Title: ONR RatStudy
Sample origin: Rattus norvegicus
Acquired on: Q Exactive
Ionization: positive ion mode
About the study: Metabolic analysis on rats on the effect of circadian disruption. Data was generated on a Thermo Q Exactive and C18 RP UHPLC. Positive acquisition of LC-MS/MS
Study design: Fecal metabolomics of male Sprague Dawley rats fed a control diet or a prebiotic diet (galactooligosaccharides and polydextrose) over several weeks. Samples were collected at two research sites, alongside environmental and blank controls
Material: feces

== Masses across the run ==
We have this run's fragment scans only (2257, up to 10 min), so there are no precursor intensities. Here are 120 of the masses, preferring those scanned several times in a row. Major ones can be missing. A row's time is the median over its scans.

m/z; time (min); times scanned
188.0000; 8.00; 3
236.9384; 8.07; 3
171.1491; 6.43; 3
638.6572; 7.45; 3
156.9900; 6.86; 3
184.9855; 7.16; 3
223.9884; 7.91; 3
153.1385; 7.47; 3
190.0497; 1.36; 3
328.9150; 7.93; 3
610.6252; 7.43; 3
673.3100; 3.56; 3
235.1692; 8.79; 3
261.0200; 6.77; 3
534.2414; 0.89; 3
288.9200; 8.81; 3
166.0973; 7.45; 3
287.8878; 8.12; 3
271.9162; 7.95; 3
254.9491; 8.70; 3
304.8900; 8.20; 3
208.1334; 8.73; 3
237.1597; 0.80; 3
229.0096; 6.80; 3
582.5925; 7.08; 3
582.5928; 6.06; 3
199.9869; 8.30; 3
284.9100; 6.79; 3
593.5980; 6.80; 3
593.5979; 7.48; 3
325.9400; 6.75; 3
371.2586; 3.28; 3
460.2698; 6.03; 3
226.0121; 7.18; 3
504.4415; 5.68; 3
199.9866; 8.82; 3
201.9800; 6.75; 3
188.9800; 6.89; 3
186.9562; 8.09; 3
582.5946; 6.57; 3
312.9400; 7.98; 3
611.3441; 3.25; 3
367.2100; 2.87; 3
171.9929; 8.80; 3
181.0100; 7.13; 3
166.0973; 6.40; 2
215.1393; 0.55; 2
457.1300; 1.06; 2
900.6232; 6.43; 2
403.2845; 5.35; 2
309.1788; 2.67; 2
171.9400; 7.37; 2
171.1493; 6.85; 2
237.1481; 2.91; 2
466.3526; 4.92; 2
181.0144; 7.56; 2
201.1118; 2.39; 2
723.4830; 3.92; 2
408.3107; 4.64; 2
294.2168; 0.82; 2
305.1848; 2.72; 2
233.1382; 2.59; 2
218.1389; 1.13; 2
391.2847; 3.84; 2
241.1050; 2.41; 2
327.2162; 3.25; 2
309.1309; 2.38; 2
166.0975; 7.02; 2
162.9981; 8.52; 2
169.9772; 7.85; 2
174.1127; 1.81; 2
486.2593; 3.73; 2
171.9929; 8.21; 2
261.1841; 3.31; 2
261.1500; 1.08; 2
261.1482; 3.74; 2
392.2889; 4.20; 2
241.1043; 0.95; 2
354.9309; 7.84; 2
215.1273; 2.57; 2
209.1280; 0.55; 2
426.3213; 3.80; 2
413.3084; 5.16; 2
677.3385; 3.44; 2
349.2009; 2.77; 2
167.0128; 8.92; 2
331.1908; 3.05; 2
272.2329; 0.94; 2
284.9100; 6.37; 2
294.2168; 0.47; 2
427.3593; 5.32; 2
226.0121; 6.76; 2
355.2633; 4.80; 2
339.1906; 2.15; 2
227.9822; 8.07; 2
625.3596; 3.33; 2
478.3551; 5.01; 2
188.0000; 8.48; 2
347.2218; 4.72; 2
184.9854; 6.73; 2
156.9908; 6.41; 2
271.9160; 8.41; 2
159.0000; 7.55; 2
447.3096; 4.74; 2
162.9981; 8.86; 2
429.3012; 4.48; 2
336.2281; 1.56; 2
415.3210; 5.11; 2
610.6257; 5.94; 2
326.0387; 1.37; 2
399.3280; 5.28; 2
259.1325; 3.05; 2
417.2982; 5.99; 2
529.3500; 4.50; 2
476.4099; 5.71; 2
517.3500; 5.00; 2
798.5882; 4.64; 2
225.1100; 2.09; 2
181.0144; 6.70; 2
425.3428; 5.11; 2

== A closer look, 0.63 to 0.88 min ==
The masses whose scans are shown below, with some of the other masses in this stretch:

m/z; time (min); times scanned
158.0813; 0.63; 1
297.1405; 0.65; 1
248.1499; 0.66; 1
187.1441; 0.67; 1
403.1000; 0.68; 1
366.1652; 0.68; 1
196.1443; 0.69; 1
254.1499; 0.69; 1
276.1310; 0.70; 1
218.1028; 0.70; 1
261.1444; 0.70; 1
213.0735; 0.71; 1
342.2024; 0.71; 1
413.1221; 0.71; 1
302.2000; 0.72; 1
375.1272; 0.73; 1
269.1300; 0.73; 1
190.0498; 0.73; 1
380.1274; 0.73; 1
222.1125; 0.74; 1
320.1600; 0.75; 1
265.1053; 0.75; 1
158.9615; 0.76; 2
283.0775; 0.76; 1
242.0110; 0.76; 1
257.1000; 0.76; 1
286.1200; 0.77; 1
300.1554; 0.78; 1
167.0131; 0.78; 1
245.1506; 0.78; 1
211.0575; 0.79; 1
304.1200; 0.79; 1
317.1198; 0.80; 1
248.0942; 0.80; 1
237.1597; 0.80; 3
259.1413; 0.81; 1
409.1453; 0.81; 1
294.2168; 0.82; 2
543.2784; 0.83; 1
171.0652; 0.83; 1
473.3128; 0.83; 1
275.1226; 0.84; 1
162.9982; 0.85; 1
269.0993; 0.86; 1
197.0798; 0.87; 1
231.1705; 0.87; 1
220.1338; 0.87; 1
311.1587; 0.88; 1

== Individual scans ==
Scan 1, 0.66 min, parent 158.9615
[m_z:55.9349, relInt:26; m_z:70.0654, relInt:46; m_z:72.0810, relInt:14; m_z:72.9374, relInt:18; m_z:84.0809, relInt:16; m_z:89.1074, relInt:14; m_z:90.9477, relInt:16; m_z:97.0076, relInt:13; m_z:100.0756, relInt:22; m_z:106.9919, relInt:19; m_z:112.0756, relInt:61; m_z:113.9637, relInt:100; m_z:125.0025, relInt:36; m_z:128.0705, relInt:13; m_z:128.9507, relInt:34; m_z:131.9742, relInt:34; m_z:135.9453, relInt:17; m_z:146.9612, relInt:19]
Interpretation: Reads as salt cluster ion. This scan alone may not settle the call. Confidence 0.95.

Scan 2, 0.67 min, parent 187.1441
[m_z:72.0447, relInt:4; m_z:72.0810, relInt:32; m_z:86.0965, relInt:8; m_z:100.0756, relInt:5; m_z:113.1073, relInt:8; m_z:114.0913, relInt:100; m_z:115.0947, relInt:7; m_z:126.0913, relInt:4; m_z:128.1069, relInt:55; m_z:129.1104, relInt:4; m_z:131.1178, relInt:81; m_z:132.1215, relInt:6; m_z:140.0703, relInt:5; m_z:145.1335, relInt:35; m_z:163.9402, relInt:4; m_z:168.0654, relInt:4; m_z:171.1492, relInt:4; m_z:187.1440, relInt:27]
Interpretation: Composition C9H19N2O2+; not identified further. Confidence 1.00.
Peaks:
  72.0810: C4H10N+
  86.0965: C5H12N+
  100.0756: C5H10NO+
  113.1073: C6H13N2+
  114.0913: C6H12NO+
  126.0913: C7H12NO+
  128.1069: C7H14NO+
  131.1178: C6H15N2O+
  145.1335: C7H17N2O+
  187.1440: C9H19N2O2+ (precursor)

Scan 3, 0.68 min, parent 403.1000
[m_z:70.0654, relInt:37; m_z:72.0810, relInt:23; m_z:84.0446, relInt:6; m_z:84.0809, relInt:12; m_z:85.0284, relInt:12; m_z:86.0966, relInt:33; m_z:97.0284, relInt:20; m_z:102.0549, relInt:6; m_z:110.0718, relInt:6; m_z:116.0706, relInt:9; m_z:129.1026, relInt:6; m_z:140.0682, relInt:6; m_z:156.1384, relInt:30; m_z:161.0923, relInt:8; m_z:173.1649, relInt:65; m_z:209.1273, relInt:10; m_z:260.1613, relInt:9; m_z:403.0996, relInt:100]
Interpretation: Small ions: 116.0706 C5H10NO2+, 102.0549 C4H8NO2+, 86.0966 C5H12N+, 85.0284 C4H5O2+, 84.0809 C5H10N+, 84.0446 C4H6NO+, 72.0810 C4H10N+, 70.0654 C4H8N+. Possible markers: 86.0966 (leucine or isoleucine immonium), 84.0809 (lysine or pipecolate immonium), 70.0654 (proline immonium). No formula scored well. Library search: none.

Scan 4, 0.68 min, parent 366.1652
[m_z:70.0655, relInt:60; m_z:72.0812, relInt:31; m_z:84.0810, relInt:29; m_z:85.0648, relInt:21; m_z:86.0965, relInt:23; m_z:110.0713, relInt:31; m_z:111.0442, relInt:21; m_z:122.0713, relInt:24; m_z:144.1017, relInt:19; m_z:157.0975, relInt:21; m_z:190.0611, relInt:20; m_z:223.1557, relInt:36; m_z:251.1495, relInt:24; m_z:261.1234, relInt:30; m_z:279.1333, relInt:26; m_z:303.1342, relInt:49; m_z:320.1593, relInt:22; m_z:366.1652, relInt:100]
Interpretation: Tentative composition C17H24N3O6+. Confidence 0.60.
Peaks:
  70.0655: C4H8N+
  72.0812: C4H10N+
  84.0810: C5H10N+
  85.0648: C5H9O+
  86.0965: C5H12N+
  110.0713: C5H8N3+
  111.0442: C6H7O2+
  122.0713: C6H8N3+
  144.1017: C7H14NO2+
  157.0975: C7H13N2O2+
  190.0611: C9H8N3O2+
  223.1557: C13H21NO2+•
  261.1234: C14H17N2O3+
  279.1333: C14H19N2O4+
  303.1342: C16H19N2O4+
  320.1593: C16H22N3O4+
  366.1652: C17H24N3O6+ (precursor)

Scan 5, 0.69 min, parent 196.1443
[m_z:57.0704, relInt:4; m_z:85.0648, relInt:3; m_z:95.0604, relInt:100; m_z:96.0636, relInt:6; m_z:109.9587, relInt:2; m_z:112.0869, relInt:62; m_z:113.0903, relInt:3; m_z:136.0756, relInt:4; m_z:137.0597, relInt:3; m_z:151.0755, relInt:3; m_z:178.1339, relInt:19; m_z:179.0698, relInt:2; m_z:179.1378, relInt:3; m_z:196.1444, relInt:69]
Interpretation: Ion C10H18N3O+, likely [M+H]+ of C10H17N3O; structure open. Confidence 1.00.
Peaks:
  95.0604: C5H7N2+
  112.0869: C5H10N3+
  178.1339: C10H16N3+
  196.1444: C10H18N3O+ (precursor)

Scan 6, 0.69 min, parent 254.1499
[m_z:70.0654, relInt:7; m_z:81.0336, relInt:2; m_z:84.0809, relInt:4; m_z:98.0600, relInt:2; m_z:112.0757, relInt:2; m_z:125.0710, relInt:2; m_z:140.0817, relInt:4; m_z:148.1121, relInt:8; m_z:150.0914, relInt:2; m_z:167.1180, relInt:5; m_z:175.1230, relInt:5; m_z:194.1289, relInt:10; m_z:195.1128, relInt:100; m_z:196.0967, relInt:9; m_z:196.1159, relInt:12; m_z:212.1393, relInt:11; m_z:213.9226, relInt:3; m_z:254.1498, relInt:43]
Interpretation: Ion C12H20N3O3+, likely [M+H]+ of C12H19N3O3; structure open. Confidence 0.95.
Candidates for C12H19N3O3 [M+H]+, with the chance of each:
  CC(=O)NCCCC1NC(=O)C2CCCN2C1=O (in silico) (0.22)
  something else (0.78)
Peaks:
  70.0654: C4H8N+
  140.0817: C6H10N3O+
  148.1121: C10H14N+
  167.1180: C9H15N2O+
  175.1230: C11H15N2+
  194.1289: C10H16N3O+
  195.1128: C10H15N2O2+
  196.0967: C10H14NO3+
  212.1393: C10H18N3O2+
  254.1498: C12H20N3O3+ (precursor)

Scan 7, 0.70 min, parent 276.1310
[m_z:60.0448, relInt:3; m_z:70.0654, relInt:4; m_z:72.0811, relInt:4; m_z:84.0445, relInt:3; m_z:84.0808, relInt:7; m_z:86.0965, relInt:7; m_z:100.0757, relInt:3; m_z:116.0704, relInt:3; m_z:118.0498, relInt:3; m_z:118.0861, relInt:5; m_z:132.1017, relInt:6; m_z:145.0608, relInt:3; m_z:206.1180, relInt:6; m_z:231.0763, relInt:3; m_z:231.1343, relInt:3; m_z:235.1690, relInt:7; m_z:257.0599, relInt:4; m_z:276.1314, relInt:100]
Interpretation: Comes out with scan 6, and together they fit one molecule, C12H19N3O3, as [M+H]+ there and [M+Na]+ here. So this ion is probably C12H19N3NaO3+.
Peaks:
  60.0448: C2H6NO+
  70.0654: C4H8N+
  72.0811: C4H10N+
  84.0445: C4H6NO+
  84.0808: C5H10N+
  86.0965: C5H12N+
  100.0757: C5H10NO+
  116.0704: C5H10NO2+
  118.0498: C4H8NO3+
  118.0861: C5H12NO2+
  132.1017: C6H14NO2+
  145.0608: C5H9N2O3+
  206.1180: C12H16NO2+
  231.1343: C11H18N3NaO+•
  276.1314: C12H19N3NaO3+ (precursor)

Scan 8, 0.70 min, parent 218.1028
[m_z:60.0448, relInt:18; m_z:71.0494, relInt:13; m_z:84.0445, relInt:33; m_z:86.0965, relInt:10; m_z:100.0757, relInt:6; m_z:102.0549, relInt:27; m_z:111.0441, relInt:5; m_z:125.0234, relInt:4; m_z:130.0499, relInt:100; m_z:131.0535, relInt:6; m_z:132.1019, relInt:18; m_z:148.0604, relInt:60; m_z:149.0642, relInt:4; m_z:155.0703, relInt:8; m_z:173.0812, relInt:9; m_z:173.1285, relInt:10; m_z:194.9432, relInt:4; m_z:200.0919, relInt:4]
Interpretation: Ion C9H16NO5+, likely [M+H]+ of C9H15NO5; structure open. Confidence 0.94. Likely class: Carboxylic acids and derivatives.
Candidates for C9H15NO5 [M+H]+, with the chance of each:
  2-(butanoylamino)pentanedioic acid, CCCC(=O)NC(CCC(=O)O)C(=O)O (0.42)
  something else (0.58)
Peaks:
  60.0448: C2H6NO+
  71.0494: C4H7O+
  84.0445: C4H6NO+
  86.0965: C5H12N+
  100.0757: C5H10NO+
  102.0549: C4H8NO2+
  111.0441: C6H7O2+
  130.0499: C5H8NO3+
  132.1019: C6H14NO2+
  148.0604: C5H10NO4+
  155.0703: C8H11O3+
  173.0812: C8H13O4+

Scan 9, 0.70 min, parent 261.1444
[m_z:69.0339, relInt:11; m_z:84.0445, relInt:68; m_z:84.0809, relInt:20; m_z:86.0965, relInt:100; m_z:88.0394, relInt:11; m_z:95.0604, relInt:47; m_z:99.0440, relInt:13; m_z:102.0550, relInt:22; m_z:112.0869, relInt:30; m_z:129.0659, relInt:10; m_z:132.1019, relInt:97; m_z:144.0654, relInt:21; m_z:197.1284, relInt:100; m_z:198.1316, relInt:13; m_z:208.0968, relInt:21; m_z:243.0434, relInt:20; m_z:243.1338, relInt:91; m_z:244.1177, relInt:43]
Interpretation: Ion C11H21N2O5+, likely [M+H]+ of C11H20N2O5; structure open. Confidence 0.94. Likely class: Carboxylic acids and derivatives.
Candidates for C11H20N2O5 [M+H]+, with the chance of each:
  Glu-Leu, CC(C)CC(NC(=O)C(N)CCC(=O)O)C(=O)O (0.18)
  glutamylisoleucine, CCC(C)C(NC(=O)C(N)CCC(=O)O)C(=O)O (0.10)
  something else (0.72)
Peaks:
  69.0339: C4H5O+
  84.0445: C4H6NO+
  84.0809: C5H10N+
  86.0965: C5H12N+
  88.0394: C3H6NO2+
  95.0604: C5H7N2+
  99.0440: C5H7O2+
  102.0550: C4H8NO2+
  129.0659: C5H9N2O2+
  132.1019: C6H14NO2+
  144.0654: C6H10NO3+
  197.1284: C10H17N2O2+
  208.0968: C11H14NO3+
  243.1338: C11H19N2O4+
  244.1177: C11H18NO5+

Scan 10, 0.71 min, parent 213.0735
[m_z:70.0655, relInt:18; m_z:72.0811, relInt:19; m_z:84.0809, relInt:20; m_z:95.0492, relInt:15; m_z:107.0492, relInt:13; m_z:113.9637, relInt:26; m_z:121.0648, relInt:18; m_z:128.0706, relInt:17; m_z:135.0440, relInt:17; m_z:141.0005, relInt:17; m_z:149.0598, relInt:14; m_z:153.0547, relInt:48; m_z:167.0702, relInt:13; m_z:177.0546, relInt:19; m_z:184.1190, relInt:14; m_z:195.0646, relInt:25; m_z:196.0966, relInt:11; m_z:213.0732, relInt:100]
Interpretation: Small ions: 70.0655 C4H8N+. Possible markers: 70.0655 (proline immonium). No formula scored well. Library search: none.

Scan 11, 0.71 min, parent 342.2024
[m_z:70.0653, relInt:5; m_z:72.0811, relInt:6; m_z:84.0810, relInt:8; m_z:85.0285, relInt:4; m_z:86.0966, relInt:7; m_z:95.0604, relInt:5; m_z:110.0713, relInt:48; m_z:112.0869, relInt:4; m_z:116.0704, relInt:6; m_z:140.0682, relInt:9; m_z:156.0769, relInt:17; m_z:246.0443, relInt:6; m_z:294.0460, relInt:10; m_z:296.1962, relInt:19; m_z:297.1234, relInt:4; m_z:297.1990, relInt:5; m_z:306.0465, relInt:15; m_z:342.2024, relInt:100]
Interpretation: Ion C16H28N3O5+, likely [M+H]+ of C16H27N3O5; structure open. Confidence 0.76.
Candidates for C16H27N3O5 [M+H]+, with the chance of each:
  O=C(CC(O)CCCCCCCO)NC(Cc1cnc[nH]1)C(=O)O (in silico) (0.17)
  something else (0.83)
Peaks:
  70.0653: C4H8N+
  72.0811: C4H10N+
  84.0810: C5H10N+
  85.0285: C4H5O2+
  86.0966: C5H12N+
  95.0604: C5H7N2+
  110.0713: C5H8N3+
  112.0869: C5H10N3+
  116.0704: C5H10NO2+
  156.0769: C6H10N3O2+
  296.1962: C15H26N3O3+
  342.2024: C16H28N3O5+ (precursor)

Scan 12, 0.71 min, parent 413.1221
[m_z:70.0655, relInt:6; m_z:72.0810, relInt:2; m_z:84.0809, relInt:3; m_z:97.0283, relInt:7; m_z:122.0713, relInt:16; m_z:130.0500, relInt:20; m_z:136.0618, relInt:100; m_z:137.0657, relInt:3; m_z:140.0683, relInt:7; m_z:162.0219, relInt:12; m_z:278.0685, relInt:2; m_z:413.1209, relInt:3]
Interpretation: Ion C15H21N6O6S+, likely [M+H]+ of C15H20N6O6S; structure open. Confidence 0.95. Likely class: 5'-deoxyribonucleosides.
Candidates for C15H20N6O6S [M+H]+, with the chance of each:
  CC(=O)NC(CSCC1OC(n2cnc3c(N)ncnc32)C(O)C1O)C(=O)O (in silico) (0.22)
  something else (0.78)
Peaks:
  70.0655: C4H8N+
  97.0283: C5H5O2+
  122.0713: C6H8N3+
  130.0500: C5H8NO3+
  136.0618: C5H6N5+
  162.0219: C5H8NO3S+
  413.1209: C15H21N6O6S+ (precursor)

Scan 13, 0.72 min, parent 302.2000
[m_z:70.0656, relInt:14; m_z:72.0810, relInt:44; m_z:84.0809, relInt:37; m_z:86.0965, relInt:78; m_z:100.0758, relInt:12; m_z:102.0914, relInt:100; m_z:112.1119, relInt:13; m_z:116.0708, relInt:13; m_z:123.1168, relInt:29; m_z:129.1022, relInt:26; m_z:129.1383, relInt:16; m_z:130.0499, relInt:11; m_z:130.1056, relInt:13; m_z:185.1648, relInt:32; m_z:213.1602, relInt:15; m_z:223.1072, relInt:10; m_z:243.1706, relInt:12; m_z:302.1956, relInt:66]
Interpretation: Small ions: 129.1383 C7H17N2+, 123.1168 C9H15+, 112.1119 C7H14N+, 86.0965 C5H12N+, 84.0809 C5H10N+, 72.0810 C4H10N+, 70.0656 C4H8N+. Possible markers: 86.0965 (leucine or isoleucine immonium), 84.0809 (lysine or pipecolate immonium). No formula scored well. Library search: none.

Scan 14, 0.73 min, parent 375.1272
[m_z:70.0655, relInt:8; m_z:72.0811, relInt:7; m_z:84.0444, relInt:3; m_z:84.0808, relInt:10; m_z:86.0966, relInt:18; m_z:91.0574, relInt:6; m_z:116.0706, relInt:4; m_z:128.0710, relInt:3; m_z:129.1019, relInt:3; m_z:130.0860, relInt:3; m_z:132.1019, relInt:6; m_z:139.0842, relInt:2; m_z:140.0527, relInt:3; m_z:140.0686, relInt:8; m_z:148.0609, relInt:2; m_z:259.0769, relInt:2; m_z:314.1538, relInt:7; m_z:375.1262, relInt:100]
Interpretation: Small ions: 128.0710 C6H10NO2+, 116.0706 C5H10NO2+, 86.0966 C5H12N+, 84.0808 C5H10N+, 84.0444 C4H6NO+, 72.0811 C4H10N+, 70.0655 C4H8N+. Possible markers: 86.0966 (leucine or isoleucine immonium), 84.0808 (lysine or pipecolate immonium), 84.0444 (glutamate or glutamine fragment). No formula scored well. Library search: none.

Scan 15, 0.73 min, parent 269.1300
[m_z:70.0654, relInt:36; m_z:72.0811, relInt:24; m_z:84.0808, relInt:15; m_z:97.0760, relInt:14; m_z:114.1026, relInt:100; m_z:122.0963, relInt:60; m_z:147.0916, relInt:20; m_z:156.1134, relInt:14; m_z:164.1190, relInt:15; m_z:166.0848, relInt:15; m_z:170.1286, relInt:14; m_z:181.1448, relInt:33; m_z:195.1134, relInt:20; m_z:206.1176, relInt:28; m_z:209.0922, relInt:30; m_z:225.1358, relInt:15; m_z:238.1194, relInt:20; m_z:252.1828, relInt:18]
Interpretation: Small ions: 147.0916 C9H11N2+, 122.0963 C8H12N+, 97.0760 C5H9N2+, 84.0808 C5H10N+, 72.0811 C4H10N+, 70.0654 C4H8N+. Possible markers: 70.0654 (proline immonium). No formula scored well. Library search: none.

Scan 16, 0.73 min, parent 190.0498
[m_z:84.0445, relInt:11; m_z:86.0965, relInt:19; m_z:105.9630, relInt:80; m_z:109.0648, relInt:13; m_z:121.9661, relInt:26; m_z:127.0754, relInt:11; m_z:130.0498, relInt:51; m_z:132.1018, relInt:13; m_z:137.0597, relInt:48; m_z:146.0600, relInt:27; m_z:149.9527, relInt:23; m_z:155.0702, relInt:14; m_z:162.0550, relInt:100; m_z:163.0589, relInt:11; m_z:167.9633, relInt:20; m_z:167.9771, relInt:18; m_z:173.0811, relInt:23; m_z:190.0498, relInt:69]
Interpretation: Composition C10H8NO3+; not identified further. This scan alone may not settle the call. Much of the strong signal is not assigned to this ion.

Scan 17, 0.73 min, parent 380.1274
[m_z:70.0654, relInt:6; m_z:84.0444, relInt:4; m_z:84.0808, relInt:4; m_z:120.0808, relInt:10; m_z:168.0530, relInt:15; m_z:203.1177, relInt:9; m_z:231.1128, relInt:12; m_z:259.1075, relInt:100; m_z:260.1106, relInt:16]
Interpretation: Formula candidates: C17H22N3O5S+ 0.66. The first would be C17H21N3O5S as [M+H]+. If C17H22N3O5S+: assigned ions: 259.1075 C14H15N2O3+, 231.1128 C13H15N2O2+, 203.1177 C12H15N2O+, 120.0808 C8H10N+, 84.0808 C5H10N+, 84.0444 C4H6NO+, 70.0654 C4H8N+. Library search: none.

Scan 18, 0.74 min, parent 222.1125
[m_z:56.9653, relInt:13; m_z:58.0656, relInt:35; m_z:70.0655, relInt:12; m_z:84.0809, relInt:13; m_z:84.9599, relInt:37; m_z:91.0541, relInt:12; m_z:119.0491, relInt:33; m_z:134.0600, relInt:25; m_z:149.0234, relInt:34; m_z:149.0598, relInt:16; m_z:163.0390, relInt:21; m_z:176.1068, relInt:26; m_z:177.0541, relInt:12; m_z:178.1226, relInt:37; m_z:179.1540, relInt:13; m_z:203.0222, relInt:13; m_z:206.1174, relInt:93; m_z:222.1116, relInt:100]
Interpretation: Ion C12H16NO3+, likely [M+H]+ of C12H15NO3; structure open. Confidence 0.91.
Peaks:
  58.0656: C3H8N+
  70.0655: C4H8N+
  84.0809: C5H10N+
  91.0541: C7H7+
  119.0491: C8H7O+
  134.0600: C8H8NO+
  149.0234: C8H5O3+
  149.0598: C9H9O2+
  163.0390: C9H7O3+
  176.1068: C11H14NO+
  177.0541: C10H9O3+
  178.1226: C11H16NO+
  222.1116: C12H16NO3+ (precursor)

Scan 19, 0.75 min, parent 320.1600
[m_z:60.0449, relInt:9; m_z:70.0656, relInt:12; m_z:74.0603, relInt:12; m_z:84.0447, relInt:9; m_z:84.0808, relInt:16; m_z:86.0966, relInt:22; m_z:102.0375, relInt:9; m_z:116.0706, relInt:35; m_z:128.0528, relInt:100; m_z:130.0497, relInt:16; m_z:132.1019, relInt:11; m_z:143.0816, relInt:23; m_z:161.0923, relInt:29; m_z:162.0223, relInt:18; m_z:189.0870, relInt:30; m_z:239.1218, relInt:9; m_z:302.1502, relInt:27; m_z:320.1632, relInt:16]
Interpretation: Losses from the precursor: H2O to 302.1502. Small ions: 130.0497 C5H8NO3+, 116.0706 C5H10NO2+, 86.0966 C5H12N+, 84.0808 C5H10N+, 84.0447 C4H6NO+, 74.0603 C3H8NO+, 70.0656 C4H8N+, 60.0449 C2H6NO+. Possible markers: 86.0966 (leucine or isoleucine immonium), 84.0808 (lysine or pipecolate immonium). No formula scored well. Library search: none.

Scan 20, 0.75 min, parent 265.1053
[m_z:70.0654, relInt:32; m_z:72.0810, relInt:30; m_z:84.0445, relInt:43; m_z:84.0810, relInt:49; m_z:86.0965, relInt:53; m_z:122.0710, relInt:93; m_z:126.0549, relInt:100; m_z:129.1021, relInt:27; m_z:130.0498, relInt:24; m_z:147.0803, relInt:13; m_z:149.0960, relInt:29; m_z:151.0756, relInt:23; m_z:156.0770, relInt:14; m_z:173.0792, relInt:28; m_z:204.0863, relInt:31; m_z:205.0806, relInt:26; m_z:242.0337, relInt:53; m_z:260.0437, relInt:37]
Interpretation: Small ions: 130.0498 C5H8NO3+, 86.0965 C5H12N+, 84.0810 C5H10N+, 84.0445 C4H6NO+, 72.0810 C4H10N+, 70.0654 C4H8N+. Possible markers: 86.0965 (leucine or isoleucine immonium), 84.0810 (lysine or pipecolate immonium), 84.0445 (glutamate or glutamine fragment). No formula scored well. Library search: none.

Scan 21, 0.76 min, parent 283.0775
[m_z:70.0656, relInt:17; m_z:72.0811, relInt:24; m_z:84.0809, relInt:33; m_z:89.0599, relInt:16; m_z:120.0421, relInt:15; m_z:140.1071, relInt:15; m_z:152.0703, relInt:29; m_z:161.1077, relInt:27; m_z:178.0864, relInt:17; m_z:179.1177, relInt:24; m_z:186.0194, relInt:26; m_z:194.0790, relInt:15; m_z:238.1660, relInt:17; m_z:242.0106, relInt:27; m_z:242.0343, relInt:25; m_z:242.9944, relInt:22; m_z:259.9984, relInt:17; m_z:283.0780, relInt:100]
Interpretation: Small ions: 89.0599 C4H9O2+, 72.0811 C4H10N+, 70.0656 C4H8N+. Possible markers: 89.0599 (polyethylene glycol unit), 70.0656 (proline immonium). No formula scored well. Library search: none.

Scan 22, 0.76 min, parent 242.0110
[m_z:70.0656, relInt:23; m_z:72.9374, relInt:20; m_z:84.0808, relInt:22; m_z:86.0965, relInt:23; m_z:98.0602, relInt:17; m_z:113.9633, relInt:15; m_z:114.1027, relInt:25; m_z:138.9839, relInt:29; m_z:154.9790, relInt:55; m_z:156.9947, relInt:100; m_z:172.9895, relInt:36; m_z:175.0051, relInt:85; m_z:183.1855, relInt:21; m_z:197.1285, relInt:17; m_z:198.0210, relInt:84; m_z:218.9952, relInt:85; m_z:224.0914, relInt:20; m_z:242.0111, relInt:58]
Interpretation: Losses from the precursor: CO2 to 198.0210. No formula scored well. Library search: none.

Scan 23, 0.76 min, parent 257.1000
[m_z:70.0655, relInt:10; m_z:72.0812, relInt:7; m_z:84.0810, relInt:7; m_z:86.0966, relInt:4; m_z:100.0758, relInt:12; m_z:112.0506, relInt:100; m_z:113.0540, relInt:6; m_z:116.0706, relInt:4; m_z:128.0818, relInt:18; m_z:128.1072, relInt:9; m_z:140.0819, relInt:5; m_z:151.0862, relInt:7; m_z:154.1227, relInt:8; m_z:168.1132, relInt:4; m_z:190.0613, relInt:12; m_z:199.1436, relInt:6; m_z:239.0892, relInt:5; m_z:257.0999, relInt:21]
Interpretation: Small ions: 84.0810 C5H10N+, 72.0812 C4H10N+, 70.0655 C4H8N+. No formula scored well. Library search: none.

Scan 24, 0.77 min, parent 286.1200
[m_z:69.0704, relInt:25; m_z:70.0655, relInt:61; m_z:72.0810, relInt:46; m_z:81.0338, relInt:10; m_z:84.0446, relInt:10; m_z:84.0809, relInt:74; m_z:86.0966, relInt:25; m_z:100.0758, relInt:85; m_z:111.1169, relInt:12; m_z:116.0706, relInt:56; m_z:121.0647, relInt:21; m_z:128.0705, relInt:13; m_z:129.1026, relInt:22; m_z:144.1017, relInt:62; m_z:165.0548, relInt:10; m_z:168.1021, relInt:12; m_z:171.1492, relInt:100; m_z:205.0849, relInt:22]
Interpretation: Small ions: 129.1026 C6H13N2O+, 116.0706 C5H10NO2+, 111.1169 C8H15+, 86.0966 C5H12N+, 84.0809 C5H10N+, 84.0446 C4H6NO+, 72.0810 C4H10N+, 70.0655 C4H8N+, 69.0704 C5H9+. Possible markers: 86.0966 (leucine or isoleucine immonium), 84.0809 (lysine or pipecolate immonium), 70.0655 (proline immonium). No formula scored well. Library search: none.

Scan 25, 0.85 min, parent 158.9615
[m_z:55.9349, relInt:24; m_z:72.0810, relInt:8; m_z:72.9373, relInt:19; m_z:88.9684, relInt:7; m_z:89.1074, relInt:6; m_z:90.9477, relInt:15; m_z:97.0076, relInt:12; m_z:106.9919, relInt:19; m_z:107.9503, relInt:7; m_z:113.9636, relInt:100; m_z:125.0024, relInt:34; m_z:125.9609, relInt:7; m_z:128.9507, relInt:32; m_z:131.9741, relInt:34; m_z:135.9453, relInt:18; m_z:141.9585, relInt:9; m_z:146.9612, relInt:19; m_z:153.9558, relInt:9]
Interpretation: Reads as salt cluster ion. Confidence 0.80.

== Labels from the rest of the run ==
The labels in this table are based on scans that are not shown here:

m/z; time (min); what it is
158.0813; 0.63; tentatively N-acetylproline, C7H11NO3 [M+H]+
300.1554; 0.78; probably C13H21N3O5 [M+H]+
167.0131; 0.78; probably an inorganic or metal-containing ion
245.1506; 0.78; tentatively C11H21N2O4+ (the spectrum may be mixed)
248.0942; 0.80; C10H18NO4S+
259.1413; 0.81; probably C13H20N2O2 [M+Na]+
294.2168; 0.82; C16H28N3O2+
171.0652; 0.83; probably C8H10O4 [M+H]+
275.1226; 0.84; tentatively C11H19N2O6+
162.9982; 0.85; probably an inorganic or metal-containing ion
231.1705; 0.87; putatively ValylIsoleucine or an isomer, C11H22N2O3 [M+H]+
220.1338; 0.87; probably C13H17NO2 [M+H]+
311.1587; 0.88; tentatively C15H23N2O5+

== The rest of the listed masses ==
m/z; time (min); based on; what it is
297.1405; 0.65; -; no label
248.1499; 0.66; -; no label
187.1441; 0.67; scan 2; C9H19N2O2+
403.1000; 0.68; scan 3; no label
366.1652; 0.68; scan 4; tentatively C17H24N3O6+
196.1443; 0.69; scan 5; probably C10H17N3O [M+H]+
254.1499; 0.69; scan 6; probably C12H19N3O3 [M+H]+
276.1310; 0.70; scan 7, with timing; probably [M+Na]+ of the molecule that gives 254.1499 (C12H19N3O3)
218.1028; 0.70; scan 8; probably C9H15NO5 [M+H]+
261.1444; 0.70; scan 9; probably C11H20N2O5 [M+H]+
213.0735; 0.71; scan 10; no label
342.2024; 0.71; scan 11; probably C16H27N3O5 [M+H]+
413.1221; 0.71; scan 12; probably C15H20N6O6S [M+H]+
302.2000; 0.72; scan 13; no label
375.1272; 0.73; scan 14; no label
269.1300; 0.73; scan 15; no label
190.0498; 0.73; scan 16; probably C10H8NO3+ (the spectrum may be mixed)
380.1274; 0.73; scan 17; no label
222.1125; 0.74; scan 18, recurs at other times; probably C12H15NO3 [M+H]+ (perhaps background, or a peak's tail)
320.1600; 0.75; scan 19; no label
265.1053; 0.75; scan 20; no label
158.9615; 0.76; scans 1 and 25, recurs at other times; probably a salt cluster ion (perhaps background, or a peak's tail)
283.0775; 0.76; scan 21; no label
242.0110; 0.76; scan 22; no label
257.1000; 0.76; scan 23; no label
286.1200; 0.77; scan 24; no label
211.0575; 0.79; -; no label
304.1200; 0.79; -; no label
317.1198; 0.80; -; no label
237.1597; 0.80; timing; probably [M+NH4]+ of the molecule that gives 220.1338 (C13H17NO2)
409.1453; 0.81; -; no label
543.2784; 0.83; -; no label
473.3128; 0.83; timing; probably [2M+H]+ of the molecule that gives 259.1413 (C13H20N2O2)
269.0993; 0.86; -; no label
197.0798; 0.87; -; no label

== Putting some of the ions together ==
- At 0.69 min, 2 masses probably come from one molecule, C12H19N3O3: 254.1499 [M+H]+ and 276.1310 [M+Na]+.
- At 0.81 min, 2 masses probably come from one molecule, C13H20N2O2: 259.1413 [M+Na]+ and 473.3128 [2M+H]+.
- At 0.87 min, 2 masses probably come from one molecule, C13H17NO2: 220.1338 [M+H]+ and 237.1597 [M+NH4]+.